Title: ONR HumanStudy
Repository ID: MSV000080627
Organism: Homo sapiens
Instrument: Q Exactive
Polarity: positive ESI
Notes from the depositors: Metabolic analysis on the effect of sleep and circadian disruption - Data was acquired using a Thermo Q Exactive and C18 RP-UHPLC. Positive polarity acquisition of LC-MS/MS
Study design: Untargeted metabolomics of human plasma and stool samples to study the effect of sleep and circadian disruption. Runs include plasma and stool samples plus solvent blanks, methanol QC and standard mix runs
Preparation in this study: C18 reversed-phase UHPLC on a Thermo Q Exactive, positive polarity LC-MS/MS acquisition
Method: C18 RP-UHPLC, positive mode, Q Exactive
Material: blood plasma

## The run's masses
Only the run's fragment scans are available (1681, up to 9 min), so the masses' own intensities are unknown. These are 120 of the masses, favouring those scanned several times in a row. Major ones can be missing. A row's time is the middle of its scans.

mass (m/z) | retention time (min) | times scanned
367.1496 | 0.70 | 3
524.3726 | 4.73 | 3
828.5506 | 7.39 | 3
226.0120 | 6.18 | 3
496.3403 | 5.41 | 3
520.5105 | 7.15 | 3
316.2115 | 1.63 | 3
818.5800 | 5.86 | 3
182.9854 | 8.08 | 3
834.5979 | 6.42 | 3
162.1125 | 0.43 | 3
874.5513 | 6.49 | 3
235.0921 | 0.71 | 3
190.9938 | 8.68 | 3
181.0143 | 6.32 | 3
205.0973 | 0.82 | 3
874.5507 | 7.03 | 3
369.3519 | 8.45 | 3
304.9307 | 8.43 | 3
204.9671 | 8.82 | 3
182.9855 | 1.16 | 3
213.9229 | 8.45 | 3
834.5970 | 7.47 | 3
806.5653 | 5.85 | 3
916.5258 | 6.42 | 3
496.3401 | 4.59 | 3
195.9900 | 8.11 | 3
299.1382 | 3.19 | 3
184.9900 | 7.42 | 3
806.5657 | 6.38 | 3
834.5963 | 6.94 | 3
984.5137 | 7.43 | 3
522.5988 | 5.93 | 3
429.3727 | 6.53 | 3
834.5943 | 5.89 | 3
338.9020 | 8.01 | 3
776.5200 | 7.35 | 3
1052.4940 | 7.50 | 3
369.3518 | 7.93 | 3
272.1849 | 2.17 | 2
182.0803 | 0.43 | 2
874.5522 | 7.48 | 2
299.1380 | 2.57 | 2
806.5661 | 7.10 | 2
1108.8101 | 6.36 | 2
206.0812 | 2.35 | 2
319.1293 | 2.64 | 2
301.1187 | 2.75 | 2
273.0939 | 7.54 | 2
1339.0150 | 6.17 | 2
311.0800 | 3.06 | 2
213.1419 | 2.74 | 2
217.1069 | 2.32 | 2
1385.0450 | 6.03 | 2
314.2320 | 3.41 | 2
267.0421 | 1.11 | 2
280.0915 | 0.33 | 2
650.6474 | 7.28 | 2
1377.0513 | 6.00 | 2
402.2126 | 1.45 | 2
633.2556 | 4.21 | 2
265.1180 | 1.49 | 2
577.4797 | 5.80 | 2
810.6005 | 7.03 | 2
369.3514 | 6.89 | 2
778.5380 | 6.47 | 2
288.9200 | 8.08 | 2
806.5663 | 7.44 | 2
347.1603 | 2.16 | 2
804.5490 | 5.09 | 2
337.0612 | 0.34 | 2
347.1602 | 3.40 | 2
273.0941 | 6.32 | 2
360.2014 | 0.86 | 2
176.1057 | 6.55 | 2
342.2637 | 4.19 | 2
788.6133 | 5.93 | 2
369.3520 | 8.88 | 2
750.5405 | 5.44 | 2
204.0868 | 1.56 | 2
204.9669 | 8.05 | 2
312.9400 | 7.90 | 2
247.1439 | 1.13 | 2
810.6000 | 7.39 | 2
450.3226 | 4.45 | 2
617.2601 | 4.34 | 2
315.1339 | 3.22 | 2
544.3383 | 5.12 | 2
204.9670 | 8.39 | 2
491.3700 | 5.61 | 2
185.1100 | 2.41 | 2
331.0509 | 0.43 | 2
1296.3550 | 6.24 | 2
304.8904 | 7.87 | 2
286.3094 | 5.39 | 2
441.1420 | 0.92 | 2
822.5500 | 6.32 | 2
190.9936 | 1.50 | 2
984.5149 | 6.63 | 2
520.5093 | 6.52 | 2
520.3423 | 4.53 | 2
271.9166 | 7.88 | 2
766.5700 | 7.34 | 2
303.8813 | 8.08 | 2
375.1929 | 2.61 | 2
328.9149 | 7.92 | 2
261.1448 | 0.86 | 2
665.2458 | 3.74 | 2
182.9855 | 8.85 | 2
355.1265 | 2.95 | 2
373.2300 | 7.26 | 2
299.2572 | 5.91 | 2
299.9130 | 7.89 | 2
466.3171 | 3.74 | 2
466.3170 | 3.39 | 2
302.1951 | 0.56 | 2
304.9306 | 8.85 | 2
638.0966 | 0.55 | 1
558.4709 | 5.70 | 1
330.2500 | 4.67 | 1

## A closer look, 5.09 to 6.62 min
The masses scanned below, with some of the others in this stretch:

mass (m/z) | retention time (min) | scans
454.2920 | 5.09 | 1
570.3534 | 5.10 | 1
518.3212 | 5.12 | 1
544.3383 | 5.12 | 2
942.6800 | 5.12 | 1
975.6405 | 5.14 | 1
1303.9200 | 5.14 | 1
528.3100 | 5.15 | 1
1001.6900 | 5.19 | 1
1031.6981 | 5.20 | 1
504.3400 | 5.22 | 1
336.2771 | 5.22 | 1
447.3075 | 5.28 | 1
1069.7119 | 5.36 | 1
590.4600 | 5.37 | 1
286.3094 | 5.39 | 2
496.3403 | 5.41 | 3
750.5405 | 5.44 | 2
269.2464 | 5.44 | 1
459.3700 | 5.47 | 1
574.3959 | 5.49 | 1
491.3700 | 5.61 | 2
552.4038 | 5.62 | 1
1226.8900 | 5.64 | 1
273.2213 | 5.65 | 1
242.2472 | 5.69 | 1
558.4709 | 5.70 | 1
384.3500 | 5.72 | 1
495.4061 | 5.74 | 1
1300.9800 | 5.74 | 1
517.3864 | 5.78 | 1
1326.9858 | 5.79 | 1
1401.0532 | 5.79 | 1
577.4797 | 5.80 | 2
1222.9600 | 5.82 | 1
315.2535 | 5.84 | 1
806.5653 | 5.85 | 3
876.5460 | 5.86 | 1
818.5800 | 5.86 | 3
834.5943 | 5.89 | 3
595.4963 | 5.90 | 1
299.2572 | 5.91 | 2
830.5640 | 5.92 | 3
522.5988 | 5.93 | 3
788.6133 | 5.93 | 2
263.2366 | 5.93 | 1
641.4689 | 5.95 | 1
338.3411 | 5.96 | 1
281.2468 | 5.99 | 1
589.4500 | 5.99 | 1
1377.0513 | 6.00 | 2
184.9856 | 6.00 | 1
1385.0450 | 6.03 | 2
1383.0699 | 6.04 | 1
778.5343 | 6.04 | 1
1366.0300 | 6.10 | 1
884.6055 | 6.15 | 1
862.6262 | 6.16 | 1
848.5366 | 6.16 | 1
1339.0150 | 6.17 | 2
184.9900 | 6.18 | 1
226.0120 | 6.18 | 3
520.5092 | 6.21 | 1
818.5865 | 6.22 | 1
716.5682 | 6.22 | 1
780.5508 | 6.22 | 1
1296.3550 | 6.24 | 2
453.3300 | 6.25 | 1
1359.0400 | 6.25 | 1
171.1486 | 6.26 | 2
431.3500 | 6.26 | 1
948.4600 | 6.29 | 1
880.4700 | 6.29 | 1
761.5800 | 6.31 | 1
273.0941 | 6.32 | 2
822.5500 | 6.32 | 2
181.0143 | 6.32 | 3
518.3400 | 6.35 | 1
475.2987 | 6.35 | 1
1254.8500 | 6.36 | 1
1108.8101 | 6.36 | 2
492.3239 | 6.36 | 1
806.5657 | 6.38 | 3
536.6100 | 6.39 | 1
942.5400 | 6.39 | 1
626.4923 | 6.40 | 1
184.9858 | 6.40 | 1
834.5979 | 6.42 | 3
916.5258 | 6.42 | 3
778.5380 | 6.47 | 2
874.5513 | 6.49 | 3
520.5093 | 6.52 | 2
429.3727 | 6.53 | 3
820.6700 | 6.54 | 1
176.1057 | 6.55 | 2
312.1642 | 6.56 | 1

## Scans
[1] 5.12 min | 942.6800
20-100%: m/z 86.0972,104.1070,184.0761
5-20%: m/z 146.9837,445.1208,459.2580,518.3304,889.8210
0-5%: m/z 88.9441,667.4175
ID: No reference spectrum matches. No confident formula. By mass alone: 104.1070 C5H14NO+, 86.0972 C5H12N+.

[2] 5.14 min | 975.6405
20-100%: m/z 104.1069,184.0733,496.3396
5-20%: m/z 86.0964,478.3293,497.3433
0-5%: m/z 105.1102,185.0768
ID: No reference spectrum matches. No confident formula. By mass alone: 104.1069 C5H14NO+, 86.0964 C5H12N+.

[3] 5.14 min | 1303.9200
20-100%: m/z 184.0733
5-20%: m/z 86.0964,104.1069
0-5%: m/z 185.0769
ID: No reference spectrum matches. No confident formula. By mass alone: 104.1069 C5H14NO+, 86.0964 C5H12N+.

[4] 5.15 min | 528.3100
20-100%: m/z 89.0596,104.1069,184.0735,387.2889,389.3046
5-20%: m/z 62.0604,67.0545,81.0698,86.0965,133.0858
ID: Ion formula probably C27H47NO7P+. This scan alone may not settle the call.

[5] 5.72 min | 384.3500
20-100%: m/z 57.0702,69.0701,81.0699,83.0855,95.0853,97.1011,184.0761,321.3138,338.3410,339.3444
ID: The precursor loses CH2O2 (formic acid (or H2O + CO)) to 338.3410. [M+H]+ of C23H45NO3; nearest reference CCCCCCCCCCCCCCCCC(=O)NC(CC(C)C)C(=O)O, or a close isomer. The spectrum does not place double bonds or branches.

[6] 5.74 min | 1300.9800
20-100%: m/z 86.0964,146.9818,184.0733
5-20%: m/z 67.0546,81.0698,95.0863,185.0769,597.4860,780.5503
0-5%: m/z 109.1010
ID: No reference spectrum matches. No confident formula. By mass alone: 95.0863 C7H11+, 86.0964 C5H12N+, 81.0698 C6H9+, 67.0546 C5H7+.

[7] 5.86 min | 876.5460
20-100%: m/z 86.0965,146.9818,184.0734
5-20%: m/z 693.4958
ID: Ion formula probably C50H80NNaO8P+. Another ion of the same compound would help confirm this.

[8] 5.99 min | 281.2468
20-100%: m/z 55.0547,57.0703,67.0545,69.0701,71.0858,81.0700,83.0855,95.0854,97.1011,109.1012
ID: Fragments: 95.0854 C7H11+, 69.0701 C5H9+. The ion is C18H33O2+.

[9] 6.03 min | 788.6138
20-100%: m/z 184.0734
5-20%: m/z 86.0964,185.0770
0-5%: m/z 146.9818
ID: [M+H]+ of PC 36:1, C44H86NO8P.

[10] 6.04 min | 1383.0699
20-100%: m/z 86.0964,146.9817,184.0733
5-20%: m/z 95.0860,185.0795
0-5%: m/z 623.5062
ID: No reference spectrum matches. No confident formula. By mass alone: 95.0860 C7H11+, 86.0964 C5H12N+.

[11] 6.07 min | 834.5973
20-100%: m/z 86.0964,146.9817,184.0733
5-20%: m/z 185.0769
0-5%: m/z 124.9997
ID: [M+H]+ of PC 40:6, C48H84NO8P.

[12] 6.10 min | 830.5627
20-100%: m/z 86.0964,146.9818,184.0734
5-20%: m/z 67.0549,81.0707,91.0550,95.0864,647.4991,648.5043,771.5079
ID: Assigned product ions: 146.9818 C2H5NaO4P+, 95.0864 C7H11+, 91.0550 C7H7+, 86.0964 C5H12N+, 81.0707 C6H9+, 67.0549 C5H7+. Ion C46H82NNaO8P+, likely [M+Na]+ of C46H82NO8P; structure open.

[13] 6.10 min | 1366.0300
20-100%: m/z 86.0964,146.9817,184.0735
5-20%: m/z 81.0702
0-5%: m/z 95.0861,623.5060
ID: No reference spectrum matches. No confident formula. By mass alone: 86.0964 C5H12N+, 81.0702 C6H9+.

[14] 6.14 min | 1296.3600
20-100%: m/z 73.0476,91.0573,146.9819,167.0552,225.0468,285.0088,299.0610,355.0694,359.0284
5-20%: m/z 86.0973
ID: Reads as siloxane background ion.

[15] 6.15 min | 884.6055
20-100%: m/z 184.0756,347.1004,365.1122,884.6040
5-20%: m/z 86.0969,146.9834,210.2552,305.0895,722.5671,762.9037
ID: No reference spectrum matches. No confident formula. By mass alone: 86.0969 C5H12N+.

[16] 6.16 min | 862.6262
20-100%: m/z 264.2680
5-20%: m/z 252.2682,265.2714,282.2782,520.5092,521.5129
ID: Lipid Hex2Cer 18:1;O2/16:0 (C46H87NO13, [M+H]+), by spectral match.

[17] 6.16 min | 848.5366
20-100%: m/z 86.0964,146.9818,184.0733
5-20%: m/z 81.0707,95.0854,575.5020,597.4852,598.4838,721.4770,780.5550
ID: Ion formula probably C45H80NNaO10P+. This scan alone may not settle the call.
Chance of each structure for C45H80NO10P [M+Na]+:
CCCCCCCCCCCCCCCCC(=O)OC(COC(=O)CCCC=CCC1C=CC(=O)C1C=CC(O)CCCCC)COP(=O)([O-])OCC[N+](C)(C)C: 0.09
CCCCCCCCCCCCCCCCC(=O)OCC(COP(=O)([O-])OCC[N+](C)(C)C)OC(=O)CCCC=CCC1C=CC(=O)C1C=CC(O)CCCCC: 0.05
not listed: 0.86

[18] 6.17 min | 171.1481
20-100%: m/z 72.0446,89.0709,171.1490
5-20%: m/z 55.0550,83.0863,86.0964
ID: Assigned ions: 89.0709 C3H9N2O+, 86.0964 C5H12N+, 83.0863 C6H11+, 72.0446 C3H6NO+. Ion C9H19N2O+, likely [M+H]+ of C9H18N2O; structure open.
Chance of each structure for C9H18N2O [M+H]+:
3-Cyclohexyl-1,1-dimethylurea, CN(C)C(=O)NC1CCCCC1: 0.28
not listed: 0.72

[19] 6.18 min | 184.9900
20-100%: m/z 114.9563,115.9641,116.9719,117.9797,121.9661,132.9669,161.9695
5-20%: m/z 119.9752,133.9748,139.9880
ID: Reads as inorganic or metal-containing ion.

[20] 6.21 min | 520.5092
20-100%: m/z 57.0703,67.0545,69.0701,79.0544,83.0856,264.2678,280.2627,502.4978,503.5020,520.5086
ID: Assigned ions: 502.4978 C34H64NO+, 280.2627 C18H34NO+, 69.0701 C5H9+, 57.0703 C4H9+. Ion C34H66NO2+, likely [M+H-H2O]+ of C34H67NO3; structure open.

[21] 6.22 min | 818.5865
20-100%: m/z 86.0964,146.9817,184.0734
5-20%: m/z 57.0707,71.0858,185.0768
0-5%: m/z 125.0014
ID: Tentatively the lipid PC 36:2;O2 (C44H84NO10P, [M+H]+). This scan alone may not settle the call.

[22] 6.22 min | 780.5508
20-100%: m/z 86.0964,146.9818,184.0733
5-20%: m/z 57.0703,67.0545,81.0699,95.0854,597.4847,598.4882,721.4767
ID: Fragments: 146.9818 C2H5NaO4P+, 95.0854 C7H11+, 86.0964 C5H12N+, 81.0699 C6H9+. The ion is C42H80NNaO8P+. Likely class: Glycerophospholipids.

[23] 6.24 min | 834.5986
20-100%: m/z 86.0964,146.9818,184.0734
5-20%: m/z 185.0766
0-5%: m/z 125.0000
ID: Fragments: 184.0734 C5H15NO4P+, 125.0000 C2H6O4P+, 86.0964 C5H12N+. [M+H]+ of PC 40:6, C48H84NO8P.

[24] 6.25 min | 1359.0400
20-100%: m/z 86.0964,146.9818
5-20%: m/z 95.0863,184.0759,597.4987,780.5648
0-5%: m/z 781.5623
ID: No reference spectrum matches. No confident formula. By mass alone: 95.0863 C7H11+, 86.0964 C5H12N+.

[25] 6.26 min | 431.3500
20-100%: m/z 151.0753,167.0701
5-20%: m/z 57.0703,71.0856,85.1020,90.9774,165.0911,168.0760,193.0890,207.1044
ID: Assigned ions: 167.0701 C9H11O3+, 151.0753 C9H11O2+, 71.0856 C5H11+. Ion formula probably C28H47O3+.
Chance of each structure for C28H46O3 [M+H]+:
CC(=CCC1=C(O)C(C)=C(C)C(=O)C1=O)CCCC(C)CCCC(C)CCCC(C)C: 0.28
CC1=C(C)C2=C(CCC(C)(CCCC(C)CCCC(C)CCCC(C)C)O2)C(=O)C1=O: 0.16
COC1=C(CC=C(C)CCCC(C)CCCC(C)CCCC(C)C)C(=O)C(C)=CC1=O: 0.04
not listed: 0.52

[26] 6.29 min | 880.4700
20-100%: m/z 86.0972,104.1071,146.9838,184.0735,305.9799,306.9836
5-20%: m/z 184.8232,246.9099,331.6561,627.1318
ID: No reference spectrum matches. No confident formula. By mass alone: 104.1071 C5H14NO+, 86.0972 C5H12N+.

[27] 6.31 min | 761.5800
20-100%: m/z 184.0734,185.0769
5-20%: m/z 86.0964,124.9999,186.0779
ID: Ion formula probably C41H82N2O8P+. Another ion of the same compound would help confirm this.

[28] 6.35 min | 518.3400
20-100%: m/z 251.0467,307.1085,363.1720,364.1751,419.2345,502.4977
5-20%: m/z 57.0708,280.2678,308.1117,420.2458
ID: Ion formula probably C30H49NO4P+.
Chance of each structure for C30H45O4P [M+NH4]+:
C=COP(=O)(Oc1ccc(C(C)(C)C)cc1C(C)(C)C)Oc1ccc(C(C)(C)C)cc1C(C)(C)C (in silico): 0.18
not listed: 0.82

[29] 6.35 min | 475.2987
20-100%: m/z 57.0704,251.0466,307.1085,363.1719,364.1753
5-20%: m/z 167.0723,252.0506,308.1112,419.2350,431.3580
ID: Fragment formulas: 363.1719 C20H28O4P+, 307.1085 C16H20O4P+, 251.0466 C12H12O4P+. Ion C28H44O4P+, likely [M+H]+ of C28H43O4P; structure open. Likely class: Organic phosphoric acids and derivatives.

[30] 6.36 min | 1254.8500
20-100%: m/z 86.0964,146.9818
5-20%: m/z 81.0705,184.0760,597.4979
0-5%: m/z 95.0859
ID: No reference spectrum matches. No confident formula. By mass alone: 86.0964 C5H12N+, 81.0705 C6H9+.

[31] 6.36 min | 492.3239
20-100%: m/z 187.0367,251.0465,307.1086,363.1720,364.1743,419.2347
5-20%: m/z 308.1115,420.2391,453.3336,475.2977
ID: Comes out with scan 29, and together they fit one molecule, C28H43O4P, as [M+H]+ there and [M+NH4]+ here. Fragment formulas: 363.1720 C20H28O4P+, 307.1086 C16H20O4P+. [M+NH4]+ of C28H43O4P; best candidate, uncertain: bis(2,4-ditert-butylphenyl) hydrogen phosphate, CC(C)(C)c1ccc(OP(=O)(O)Oc2ccc(C(C)(C)C)cc2C(C)(C)C)c(C(C)(C)C)c1. Likely class: Organic phosphoric acids and derivatives.
Chance of each structure for C28H43O4P [M+NH4]+:
bis(2,4-ditert-butylphenyl) hydrogen phosphate, CC(C)(C)c1ccc(OP(=O)(O)Oc2ccc(C(C)(C)C)cc2C(C)(C)C)c(C(C)(C)C)c1: 0.63
bis(2,6-ditert-butylphenyl) hydrogen phosphate, CC(C)(C)c1cccc(C(C)(C)C)c1OP(=O)(O)Oc1c(C(C)(C)C)cccc1C(C)(C)C: 0.04
bis(3,5-ditert-butylphenyl) hydrogen phosphate, CC(C)(C)c1cc(OP(=O)(O)Oc2cc(C(C)(C)C)cc(C(C)(C)C)c2)cc(C(C)(C)C)c1: 0.03
not listed: 0.30

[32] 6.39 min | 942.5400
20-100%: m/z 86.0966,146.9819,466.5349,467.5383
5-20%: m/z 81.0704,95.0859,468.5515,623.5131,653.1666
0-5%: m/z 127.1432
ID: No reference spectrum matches. No confident formula. By mass alone: 95.0859 C7H11+, 86.0966 C5H12N+, 81.0704 C6H9+.

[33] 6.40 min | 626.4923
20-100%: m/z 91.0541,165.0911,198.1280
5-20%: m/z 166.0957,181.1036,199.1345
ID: Ion formula probably C43H64NO2+.
Chance of each structure for C43H63NO2 [M+H]+:
Cc1c(C)c2c(c(CN(Cc3ccccc3)Cc3ccccc3)c1O)CCC(C)(CCCC(C)CCCC(C)CCCC(C)C)O2 (in silico): 0.20
not listed: 0.80

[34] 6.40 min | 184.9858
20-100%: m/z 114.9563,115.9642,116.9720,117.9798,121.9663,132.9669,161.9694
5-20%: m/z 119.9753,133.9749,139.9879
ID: Reads as inorganic or metal-containing ion.

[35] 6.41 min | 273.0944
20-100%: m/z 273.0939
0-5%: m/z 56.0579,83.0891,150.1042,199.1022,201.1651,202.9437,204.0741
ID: Ion formula probably C10H18NaO7+. Another ion of the same compound would help confirm this.

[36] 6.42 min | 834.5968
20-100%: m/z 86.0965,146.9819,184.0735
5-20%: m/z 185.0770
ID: Assigned ions: 184.0735 C5H15NO4P+, 86.0965 C5H12N+. [M+H]+ of PC 40:6, C48H84NO8P.

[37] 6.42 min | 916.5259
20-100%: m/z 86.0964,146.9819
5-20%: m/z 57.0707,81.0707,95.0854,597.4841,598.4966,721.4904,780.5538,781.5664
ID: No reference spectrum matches. No confident formula. By mass alone: 95.0854 C7H11+, 86.0964 C5H12N+, 81.0707 C6H9+, 57.0707 C4H9+.

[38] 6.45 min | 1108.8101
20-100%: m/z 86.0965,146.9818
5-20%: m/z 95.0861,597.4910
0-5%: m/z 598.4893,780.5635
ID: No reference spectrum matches. No confident formula. By mass alone: 95.0861 C7H11+, 86.0965 C5H12N+.

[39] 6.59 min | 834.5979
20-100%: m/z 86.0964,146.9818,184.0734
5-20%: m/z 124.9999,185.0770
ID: [M+H]+ of PC 40:6, C48H84NO8P.

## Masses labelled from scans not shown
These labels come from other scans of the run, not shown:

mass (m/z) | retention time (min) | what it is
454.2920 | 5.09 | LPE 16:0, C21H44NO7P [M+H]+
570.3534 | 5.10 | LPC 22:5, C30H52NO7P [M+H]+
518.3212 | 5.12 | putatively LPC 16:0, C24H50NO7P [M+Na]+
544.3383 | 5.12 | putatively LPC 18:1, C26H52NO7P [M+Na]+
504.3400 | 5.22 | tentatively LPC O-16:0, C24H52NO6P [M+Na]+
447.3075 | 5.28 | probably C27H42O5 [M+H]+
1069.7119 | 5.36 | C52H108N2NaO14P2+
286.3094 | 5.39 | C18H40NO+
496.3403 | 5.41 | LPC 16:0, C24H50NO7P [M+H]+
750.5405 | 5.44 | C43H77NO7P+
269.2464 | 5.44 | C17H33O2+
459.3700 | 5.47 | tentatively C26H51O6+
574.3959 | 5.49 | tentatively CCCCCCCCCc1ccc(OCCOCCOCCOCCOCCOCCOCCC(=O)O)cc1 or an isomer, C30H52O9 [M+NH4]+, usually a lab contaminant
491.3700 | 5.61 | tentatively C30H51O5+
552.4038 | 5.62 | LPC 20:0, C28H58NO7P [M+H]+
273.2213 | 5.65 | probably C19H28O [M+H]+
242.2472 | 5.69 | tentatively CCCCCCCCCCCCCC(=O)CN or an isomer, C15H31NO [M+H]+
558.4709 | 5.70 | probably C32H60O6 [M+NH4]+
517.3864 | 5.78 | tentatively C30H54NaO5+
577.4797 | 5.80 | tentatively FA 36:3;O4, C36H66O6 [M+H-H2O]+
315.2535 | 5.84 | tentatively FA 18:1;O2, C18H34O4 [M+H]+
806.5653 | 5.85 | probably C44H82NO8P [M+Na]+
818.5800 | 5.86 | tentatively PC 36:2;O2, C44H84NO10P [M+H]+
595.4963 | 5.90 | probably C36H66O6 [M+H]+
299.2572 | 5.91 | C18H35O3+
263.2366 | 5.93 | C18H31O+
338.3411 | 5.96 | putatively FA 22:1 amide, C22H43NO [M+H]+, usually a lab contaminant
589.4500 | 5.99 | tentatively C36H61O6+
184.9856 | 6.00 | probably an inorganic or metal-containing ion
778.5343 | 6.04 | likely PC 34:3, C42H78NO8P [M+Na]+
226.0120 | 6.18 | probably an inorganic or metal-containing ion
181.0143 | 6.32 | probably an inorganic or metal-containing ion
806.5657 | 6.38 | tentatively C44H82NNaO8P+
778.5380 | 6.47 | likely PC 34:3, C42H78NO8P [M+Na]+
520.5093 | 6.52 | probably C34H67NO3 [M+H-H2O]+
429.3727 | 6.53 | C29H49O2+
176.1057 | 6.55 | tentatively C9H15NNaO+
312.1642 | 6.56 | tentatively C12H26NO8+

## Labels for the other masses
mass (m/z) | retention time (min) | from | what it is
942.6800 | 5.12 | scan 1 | no label
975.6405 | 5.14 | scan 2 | no label
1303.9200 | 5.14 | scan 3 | no label
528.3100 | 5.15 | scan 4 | tentatively C27H47NO7P+
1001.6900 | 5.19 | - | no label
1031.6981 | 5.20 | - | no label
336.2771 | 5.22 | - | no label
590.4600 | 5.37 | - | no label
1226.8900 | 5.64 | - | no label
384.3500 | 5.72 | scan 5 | tentatively CCCCCCCCCCCCCCCCC(=O)NC(CC(C)C)C(=O)O or an isomer, C23H45NO3 [M+H]+
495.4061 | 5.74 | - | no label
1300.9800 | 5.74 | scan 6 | no label
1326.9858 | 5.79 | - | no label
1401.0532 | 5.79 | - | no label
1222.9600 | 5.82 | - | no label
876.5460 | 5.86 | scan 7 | tentatively C50H80NNaO8P+
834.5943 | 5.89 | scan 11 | PC 40:6, C48H84NO8P [M+H]+
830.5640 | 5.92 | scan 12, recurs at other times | probably C46H82NO8P [M+Na]+ (perhaps background, or a peak's tail)
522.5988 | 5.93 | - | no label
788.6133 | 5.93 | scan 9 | PC 36:1, C44H86NO8P [M+H]+
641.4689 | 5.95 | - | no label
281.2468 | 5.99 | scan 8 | C18H33O2+
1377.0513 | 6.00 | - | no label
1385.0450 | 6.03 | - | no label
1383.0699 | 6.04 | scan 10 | no label
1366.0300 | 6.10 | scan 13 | no label
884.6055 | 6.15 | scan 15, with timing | probably [M+Na]+ of the molecule that gives 862.6262 (putatively Hex2Cer 18:1;O2/16:0)
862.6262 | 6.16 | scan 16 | putatively Hex2Cer 18:1;O2/16:0, C46H87NO13 [M+H]+
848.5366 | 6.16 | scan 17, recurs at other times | tentatively C45H80NNaO10P+ (perhaps background, or a peak's tail)
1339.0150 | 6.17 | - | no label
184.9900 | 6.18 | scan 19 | probably an inorganic or metal-containing ion
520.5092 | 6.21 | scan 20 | probably C34H67NO3 [M+H-H2O]+
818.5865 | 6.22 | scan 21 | tentatively PC 36:2;O2, C44H84NO10P [M+H]+
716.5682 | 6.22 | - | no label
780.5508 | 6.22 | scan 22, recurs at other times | C42H80NNaO8P+ (perhaps background, or a peak's tail)
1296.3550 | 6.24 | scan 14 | probably a siloxane background ion
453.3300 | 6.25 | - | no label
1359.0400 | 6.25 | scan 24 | no label
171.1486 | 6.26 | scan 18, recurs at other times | probably C9H18N2O [M+H]+ (perhaps background, or a peak's tail)
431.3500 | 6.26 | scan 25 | tentatively C28H47O3+
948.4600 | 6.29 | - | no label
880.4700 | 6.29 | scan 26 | no label
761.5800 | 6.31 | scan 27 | tentatively C41H82N2O8P+
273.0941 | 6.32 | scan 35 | tentatively C10H18NaO7+
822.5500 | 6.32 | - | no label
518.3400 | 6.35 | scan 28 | tentatively C30H49NO4P+
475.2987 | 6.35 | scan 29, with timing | probably [M+H]+ of the molecule that gives 492.3239 (C28H43O4P), usually a lab contaminant
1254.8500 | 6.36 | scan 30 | no label
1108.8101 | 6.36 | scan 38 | no label
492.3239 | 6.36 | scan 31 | tentatively bis(2,4-ditert-butylphenyl) hydrogen phosphate, C28H43O4P [M+NH4]+, usually a lab contaminant
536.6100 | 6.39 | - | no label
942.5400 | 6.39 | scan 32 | no label
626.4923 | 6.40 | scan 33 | tentatively C43H64NO2+
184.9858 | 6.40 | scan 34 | probably an inorganic or metal-containing ion
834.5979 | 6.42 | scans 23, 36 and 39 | PC 40:6, C48H84NO8P [M+H]+
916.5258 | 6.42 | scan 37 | no label
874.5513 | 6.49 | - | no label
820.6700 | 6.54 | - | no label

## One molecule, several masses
- At 6.16 min, 2 masses probably come from one molecule, putatively Hex2Cer 18:1;O2/16:0 (C46H87NO13): 862.6262 [M+H]+ and 884.6055 [M+Na]+.
- At 6.36 min, 2 masses probably come from one molecule, tentatively bis(2,4-ditert-butylphenyl) hydrogen phosphate (C28H43O4P), usually a lab contaminant: 492.3239 [M+NH4]+ and 475.2987 [M+H]+.